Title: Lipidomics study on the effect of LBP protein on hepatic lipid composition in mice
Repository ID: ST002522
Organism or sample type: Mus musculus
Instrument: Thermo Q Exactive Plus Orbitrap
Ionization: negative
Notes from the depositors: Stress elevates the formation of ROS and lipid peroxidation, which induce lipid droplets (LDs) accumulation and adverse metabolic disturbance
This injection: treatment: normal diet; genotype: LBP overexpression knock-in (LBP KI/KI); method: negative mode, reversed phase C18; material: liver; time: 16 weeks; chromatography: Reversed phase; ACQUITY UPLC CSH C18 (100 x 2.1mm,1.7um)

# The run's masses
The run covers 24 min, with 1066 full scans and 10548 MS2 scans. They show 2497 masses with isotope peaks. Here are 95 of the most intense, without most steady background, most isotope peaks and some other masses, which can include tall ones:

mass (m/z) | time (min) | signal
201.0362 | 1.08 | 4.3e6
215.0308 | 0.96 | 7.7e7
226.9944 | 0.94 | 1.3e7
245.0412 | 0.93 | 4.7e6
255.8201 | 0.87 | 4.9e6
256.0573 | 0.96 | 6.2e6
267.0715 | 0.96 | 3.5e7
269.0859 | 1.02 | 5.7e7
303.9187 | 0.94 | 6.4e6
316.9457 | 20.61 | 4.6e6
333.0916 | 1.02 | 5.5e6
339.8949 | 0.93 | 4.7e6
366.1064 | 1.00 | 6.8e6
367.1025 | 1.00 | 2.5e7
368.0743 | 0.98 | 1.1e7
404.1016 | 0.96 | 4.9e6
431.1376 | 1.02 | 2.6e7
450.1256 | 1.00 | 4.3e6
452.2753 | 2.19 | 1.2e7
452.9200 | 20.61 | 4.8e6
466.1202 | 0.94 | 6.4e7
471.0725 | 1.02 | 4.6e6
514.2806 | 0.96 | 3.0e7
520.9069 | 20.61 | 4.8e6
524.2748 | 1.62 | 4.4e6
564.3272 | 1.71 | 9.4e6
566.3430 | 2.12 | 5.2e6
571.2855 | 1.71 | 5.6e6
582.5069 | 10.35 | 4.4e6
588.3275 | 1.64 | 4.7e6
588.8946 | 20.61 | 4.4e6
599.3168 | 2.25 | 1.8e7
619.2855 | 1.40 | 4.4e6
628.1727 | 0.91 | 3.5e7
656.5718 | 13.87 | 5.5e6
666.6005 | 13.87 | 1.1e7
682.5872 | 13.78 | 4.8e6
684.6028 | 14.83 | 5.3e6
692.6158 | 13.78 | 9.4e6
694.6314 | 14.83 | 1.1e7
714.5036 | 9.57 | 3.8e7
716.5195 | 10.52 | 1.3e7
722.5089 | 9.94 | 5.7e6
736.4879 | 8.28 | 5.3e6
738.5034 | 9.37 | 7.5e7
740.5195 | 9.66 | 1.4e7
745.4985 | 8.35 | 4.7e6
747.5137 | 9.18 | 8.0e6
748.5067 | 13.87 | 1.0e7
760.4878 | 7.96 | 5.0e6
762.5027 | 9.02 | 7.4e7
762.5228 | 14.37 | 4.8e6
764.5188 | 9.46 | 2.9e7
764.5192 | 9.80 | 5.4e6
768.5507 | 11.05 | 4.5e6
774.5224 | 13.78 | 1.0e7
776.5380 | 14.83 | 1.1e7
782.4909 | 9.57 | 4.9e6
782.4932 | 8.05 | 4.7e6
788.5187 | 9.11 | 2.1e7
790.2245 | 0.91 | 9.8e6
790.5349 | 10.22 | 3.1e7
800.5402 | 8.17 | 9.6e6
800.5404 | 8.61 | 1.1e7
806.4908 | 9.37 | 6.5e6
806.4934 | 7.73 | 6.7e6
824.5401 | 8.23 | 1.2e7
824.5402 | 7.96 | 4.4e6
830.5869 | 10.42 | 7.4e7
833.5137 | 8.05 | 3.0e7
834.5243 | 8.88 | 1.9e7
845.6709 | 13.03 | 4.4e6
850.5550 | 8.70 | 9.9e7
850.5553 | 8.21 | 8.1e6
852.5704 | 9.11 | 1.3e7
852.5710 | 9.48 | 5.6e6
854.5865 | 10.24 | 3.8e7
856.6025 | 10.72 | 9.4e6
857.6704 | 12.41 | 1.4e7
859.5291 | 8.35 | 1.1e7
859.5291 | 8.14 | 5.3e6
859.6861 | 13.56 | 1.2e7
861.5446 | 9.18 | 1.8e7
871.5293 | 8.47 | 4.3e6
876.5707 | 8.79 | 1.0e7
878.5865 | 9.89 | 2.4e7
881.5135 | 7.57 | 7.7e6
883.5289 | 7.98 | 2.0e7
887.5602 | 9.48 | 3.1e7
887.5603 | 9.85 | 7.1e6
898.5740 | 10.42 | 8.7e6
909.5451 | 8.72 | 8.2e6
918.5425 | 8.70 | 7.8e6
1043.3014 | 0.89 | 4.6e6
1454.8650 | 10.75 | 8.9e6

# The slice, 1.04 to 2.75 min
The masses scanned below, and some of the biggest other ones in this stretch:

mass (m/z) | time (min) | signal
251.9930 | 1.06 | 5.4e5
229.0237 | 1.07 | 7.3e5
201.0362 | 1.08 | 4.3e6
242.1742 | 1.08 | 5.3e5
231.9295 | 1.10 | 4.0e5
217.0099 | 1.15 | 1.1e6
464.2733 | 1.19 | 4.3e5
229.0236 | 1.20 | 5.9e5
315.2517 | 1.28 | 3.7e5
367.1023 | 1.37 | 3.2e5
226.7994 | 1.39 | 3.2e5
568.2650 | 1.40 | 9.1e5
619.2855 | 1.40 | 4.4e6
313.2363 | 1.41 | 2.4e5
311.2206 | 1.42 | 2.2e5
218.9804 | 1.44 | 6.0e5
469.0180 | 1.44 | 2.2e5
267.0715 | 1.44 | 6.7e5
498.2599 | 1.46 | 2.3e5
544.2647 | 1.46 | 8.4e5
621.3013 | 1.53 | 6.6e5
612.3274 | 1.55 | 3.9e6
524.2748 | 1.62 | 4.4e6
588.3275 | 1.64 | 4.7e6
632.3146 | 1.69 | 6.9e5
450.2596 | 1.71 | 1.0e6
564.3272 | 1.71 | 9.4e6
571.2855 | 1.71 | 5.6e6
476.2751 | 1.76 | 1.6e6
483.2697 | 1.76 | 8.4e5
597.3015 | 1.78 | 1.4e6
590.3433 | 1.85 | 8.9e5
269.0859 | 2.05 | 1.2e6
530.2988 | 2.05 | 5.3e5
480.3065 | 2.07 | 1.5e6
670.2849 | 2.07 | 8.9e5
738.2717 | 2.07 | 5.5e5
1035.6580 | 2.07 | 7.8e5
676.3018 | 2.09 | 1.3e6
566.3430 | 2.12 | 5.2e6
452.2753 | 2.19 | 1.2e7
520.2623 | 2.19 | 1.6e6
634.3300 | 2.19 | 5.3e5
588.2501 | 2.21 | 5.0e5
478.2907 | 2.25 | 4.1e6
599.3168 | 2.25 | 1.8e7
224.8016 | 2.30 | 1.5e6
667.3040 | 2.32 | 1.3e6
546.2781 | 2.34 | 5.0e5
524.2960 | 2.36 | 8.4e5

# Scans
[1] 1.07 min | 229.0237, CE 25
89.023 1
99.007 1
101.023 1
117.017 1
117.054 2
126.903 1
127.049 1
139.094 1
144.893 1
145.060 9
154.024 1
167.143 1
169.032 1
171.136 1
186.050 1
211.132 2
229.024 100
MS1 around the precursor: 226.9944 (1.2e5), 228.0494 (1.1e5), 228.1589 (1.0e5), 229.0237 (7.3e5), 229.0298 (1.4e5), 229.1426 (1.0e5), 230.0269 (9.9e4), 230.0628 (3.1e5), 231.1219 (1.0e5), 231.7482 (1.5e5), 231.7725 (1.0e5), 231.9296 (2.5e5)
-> Likely inorganic or metal-containing ion. A better scan would help confirm this. Confidence 0.78.

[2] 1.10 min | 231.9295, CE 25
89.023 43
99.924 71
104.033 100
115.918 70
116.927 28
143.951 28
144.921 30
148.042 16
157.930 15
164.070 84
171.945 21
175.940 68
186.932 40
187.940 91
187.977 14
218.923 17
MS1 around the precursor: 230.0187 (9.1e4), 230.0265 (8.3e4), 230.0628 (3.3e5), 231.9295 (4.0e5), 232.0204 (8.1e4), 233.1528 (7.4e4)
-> Likely inorganic or metal-containing ion. Confidence 0.80.

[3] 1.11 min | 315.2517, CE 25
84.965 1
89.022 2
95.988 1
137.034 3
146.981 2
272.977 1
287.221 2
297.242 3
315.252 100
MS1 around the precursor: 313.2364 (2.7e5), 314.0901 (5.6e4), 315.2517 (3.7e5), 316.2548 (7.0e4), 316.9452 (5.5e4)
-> Best ion formula, uncertain: C18H35O4-.

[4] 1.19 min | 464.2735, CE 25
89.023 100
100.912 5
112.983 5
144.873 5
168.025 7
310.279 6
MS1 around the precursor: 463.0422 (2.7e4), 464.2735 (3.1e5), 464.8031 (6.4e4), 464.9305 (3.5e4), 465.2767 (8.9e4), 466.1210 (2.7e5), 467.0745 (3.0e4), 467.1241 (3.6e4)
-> Candidate ion formulas, none certain: C24H38N3O6- 0.41.

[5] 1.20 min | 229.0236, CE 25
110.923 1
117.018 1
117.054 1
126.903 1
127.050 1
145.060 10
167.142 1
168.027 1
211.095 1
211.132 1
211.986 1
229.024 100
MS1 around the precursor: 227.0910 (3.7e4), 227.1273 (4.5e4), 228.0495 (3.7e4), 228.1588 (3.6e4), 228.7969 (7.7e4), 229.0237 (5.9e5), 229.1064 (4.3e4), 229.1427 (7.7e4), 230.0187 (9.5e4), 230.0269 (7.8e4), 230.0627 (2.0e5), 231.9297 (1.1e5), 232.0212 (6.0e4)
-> Likely inorganic or metal-containing ion. A better scan would help confirm this. Confidence 0.78.

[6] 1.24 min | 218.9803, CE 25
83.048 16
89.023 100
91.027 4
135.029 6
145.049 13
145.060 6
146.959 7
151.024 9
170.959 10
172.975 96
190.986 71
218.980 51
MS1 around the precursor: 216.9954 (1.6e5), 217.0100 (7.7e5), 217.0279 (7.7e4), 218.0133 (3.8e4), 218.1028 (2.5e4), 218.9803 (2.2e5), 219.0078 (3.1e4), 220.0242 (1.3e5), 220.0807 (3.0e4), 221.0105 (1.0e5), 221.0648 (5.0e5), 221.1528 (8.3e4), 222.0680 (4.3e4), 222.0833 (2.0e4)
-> Likely inorganic or metal-containing ion. Confidence 0.80.

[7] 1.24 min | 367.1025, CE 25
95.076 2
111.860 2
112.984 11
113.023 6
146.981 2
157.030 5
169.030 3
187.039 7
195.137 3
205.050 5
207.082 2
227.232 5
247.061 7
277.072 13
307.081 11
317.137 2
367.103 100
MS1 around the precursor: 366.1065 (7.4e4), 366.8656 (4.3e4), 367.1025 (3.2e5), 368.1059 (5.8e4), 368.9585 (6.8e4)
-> Precursor loses C2H4O2 to 307.081, C6H10O5 to 205.050, C6H12O6 to 187.039.

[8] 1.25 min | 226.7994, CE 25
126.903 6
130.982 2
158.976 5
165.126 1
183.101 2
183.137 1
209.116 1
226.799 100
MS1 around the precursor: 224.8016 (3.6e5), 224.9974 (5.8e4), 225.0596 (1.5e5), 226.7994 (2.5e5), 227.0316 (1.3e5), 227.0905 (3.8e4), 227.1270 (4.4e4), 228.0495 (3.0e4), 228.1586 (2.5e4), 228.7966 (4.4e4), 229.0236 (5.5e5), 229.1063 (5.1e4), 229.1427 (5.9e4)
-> Likely inorganic or metal-containing ion. Confidence 0.80.

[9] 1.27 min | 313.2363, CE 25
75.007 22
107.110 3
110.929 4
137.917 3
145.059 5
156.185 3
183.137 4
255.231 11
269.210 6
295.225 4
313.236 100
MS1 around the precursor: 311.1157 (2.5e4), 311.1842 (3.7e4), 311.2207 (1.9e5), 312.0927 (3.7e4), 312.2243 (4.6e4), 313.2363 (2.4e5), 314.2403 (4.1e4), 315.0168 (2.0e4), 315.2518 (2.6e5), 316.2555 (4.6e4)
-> C18H33O4-; most likely C18H34O4 as [M-H]-. No structure assigned.

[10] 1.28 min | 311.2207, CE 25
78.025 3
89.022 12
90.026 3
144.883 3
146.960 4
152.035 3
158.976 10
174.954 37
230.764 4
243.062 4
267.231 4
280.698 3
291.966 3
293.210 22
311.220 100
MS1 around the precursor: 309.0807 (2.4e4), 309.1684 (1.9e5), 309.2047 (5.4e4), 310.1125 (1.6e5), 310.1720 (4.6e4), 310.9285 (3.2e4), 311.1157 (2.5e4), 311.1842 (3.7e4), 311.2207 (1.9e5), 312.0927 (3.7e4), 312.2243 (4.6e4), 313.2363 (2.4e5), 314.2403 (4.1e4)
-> Ion formula C18H31O4-; adduct and structure open. A better scan would help confirm this.

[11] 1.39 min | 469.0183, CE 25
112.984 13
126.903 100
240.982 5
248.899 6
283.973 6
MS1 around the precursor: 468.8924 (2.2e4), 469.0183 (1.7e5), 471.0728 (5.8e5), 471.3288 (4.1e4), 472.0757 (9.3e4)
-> Likely inorganic or metal-containing ion. Confidence 0.80.

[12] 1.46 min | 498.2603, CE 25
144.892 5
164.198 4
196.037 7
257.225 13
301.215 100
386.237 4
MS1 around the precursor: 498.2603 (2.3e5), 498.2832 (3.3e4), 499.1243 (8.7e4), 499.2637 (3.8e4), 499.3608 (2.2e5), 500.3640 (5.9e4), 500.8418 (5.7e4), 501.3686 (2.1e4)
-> lysophosphatidylethanolamine; LPE 20:5; C25H42NO7P; [M-H]-.
Peaks:
301.215 = C20H29O2-
257.225 = C19H29-
196.037 = C5H11NO5P-

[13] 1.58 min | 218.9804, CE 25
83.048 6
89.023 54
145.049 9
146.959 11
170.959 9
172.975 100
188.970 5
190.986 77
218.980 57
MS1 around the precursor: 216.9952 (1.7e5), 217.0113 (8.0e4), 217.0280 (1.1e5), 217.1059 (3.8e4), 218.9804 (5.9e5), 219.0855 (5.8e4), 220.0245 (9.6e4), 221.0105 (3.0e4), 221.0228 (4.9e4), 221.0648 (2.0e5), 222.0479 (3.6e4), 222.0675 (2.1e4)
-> Likely inorganic or metal-containing ion. Confidence 0.80.

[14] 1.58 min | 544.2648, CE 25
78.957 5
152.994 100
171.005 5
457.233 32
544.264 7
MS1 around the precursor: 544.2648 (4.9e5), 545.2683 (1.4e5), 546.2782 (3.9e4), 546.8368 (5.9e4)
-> Appears at about the same time as scan 12, and together they fit one molecule, C25H42NO7P, as [M-H]- there and [M+HCOO]- here. From this scan alone: Tentatively the lipid LPS 20:4 (C26H44NO9P, [M-H]-). Confidence 0.55.
Peaks:
544.264 = C26H43NO9P- (precursor)
457.233 = C23H38O7P-
171.005 = C3H8O6P-
152.994 = C3H6O5P-

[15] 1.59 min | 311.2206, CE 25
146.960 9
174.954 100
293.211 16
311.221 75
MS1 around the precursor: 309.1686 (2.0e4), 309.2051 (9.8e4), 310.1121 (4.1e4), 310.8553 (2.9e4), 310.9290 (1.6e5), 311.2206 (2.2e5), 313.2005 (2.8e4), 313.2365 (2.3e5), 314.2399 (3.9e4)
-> Best ion formula, uncertain: C18H31O4-.

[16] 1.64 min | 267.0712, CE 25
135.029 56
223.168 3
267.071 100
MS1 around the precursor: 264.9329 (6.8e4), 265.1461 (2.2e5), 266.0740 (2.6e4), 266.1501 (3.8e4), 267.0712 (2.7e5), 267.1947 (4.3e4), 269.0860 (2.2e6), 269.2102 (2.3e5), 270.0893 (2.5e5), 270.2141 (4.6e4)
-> Ion formula C10H11N4O5-; adduct and structure open. A better scan would help confirm this. Confidence 0.97.

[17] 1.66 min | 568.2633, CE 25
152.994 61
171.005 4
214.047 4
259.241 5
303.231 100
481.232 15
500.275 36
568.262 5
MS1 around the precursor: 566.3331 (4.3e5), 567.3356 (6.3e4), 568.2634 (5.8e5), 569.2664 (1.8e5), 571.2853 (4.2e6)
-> Likely the lipid LPS 22:6 (C28H44NO9P, [M-H]-). Confidence 0.72.
Peaks:
568.262 = C28H43NO9P- (precursor)
481.232 = C25H38O7P-
303.231 = C20H31O2-
259.241 = C19H31-
214.047 = C5H13NO6P-
171.005 = C3H8O6P-
152.994 = C3H6O5P-

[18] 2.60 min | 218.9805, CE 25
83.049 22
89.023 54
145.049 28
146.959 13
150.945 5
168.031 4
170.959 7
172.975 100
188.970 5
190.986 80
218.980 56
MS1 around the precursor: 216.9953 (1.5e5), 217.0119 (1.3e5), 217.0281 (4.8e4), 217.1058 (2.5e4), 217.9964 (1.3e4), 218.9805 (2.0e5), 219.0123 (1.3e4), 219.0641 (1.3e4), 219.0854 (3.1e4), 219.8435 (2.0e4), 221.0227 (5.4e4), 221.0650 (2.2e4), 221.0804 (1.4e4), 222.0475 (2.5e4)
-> Likely inorganic or metal-containing ion. Confidence 0.80.

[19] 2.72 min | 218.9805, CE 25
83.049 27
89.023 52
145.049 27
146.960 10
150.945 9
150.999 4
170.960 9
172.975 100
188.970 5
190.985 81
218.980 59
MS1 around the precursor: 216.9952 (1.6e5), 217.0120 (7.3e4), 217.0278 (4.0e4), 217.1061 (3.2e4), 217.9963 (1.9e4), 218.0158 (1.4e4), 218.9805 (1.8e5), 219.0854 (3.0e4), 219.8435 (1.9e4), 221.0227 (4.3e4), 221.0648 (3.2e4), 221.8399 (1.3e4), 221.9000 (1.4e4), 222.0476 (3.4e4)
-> Likely inorganic or metal-containing ion. Confidence 0.80.

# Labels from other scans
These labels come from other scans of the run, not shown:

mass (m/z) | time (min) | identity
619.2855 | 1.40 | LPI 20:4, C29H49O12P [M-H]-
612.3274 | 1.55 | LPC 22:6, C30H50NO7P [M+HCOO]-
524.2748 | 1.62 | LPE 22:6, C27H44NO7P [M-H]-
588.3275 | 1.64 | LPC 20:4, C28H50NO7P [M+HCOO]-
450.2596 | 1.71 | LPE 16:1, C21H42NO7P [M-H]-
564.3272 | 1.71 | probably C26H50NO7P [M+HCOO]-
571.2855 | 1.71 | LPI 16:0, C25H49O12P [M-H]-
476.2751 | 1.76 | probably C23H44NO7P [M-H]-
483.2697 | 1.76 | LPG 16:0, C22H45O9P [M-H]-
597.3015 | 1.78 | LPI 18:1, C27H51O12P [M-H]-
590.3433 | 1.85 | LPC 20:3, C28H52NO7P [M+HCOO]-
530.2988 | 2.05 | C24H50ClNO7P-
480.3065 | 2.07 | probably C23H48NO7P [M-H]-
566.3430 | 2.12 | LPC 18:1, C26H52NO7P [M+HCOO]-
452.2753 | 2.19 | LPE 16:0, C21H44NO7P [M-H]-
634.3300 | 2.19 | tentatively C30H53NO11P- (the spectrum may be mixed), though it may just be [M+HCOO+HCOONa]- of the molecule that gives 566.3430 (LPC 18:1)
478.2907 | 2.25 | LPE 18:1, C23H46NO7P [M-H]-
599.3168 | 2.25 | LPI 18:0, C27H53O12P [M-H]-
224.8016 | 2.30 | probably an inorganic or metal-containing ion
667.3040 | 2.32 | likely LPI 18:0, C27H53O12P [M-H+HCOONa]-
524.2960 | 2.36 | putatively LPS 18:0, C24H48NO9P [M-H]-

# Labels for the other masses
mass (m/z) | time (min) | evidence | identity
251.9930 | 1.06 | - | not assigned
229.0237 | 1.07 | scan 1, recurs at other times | probably an inorganic or metal-containing ion (perhaps background, or a peak's tail)
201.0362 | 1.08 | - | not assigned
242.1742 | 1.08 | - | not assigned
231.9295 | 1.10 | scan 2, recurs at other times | probably an inorganic or metal-containing ion (perhaps background, or a peak's tail)
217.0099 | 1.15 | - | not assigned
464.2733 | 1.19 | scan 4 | not assigned
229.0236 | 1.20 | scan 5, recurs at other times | probably an inorganic or metal-containing ion (perhaps background, or a peak's tail)
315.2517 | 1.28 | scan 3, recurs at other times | tentatively C18H35O4- (perhaps background, or a peak's tail)
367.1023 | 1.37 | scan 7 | not assigned
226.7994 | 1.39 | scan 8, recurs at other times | probably an inorganic or metal-containing ion (perhaps background, or a peak's tail)
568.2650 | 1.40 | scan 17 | likely LPS 22:6, C28H44NO9P [M-H]-
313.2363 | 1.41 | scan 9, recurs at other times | probably C18H34O4 [M-H]- (perhaps background, or a peak's tail)
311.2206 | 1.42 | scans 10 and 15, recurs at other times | probably C18H31O4- (perhaps background, or a peak's tail)
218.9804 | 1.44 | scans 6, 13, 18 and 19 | probably an inorganic or metal-containing ion
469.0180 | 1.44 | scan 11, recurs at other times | probably an inorganic or metal-containing ion (perhaps background, or a peak's tail)
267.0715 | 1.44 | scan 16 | probably C10H11N4O5-
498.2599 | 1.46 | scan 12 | LPE 20:5, C25H42NO7P [M-H]-
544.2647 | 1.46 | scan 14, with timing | tentatively LPS 20:4, C26H44NO9P [M-H]-, though it may just be [M+HCOO]- of the molecule that gives 498.2599 (LPE 20:5)
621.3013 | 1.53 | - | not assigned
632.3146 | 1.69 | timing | probably [M+HCOO+HCOONa]- of the molecule that gives 564.3272 (C26H50NO7P)
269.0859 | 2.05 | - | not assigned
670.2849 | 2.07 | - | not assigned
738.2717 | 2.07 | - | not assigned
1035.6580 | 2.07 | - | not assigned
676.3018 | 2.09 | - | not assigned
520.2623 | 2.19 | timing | probably [M-H+HCOONa]- of the molecule that gives 452.2753 (LPE 16:0)
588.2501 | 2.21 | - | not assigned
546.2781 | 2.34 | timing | probably [M+Na-2H]- of the molecule that gives 524.2960 (putatively LPS 18:0)

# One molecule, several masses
- At 1.71 min, 2 masses probably come from one molecule, C26H50NO7P: 564.3272 [M+HCOO]- and 632.3146 [M+HCOO+HCOONa]-.
- At 2.19 min, 2 masses probably come from one molecule, LPE 16:0 (C21H44NO7P): 452.2753 [M-H]- and 520.2623 [M-H+HCOONa]-.
- At 2.36 min, 2 masses probably come from one molecule, putatively LPS 18:0 (C24H48NO9P): 524.2960 [M-H]- and 546.2781 [M+Na-2H]-.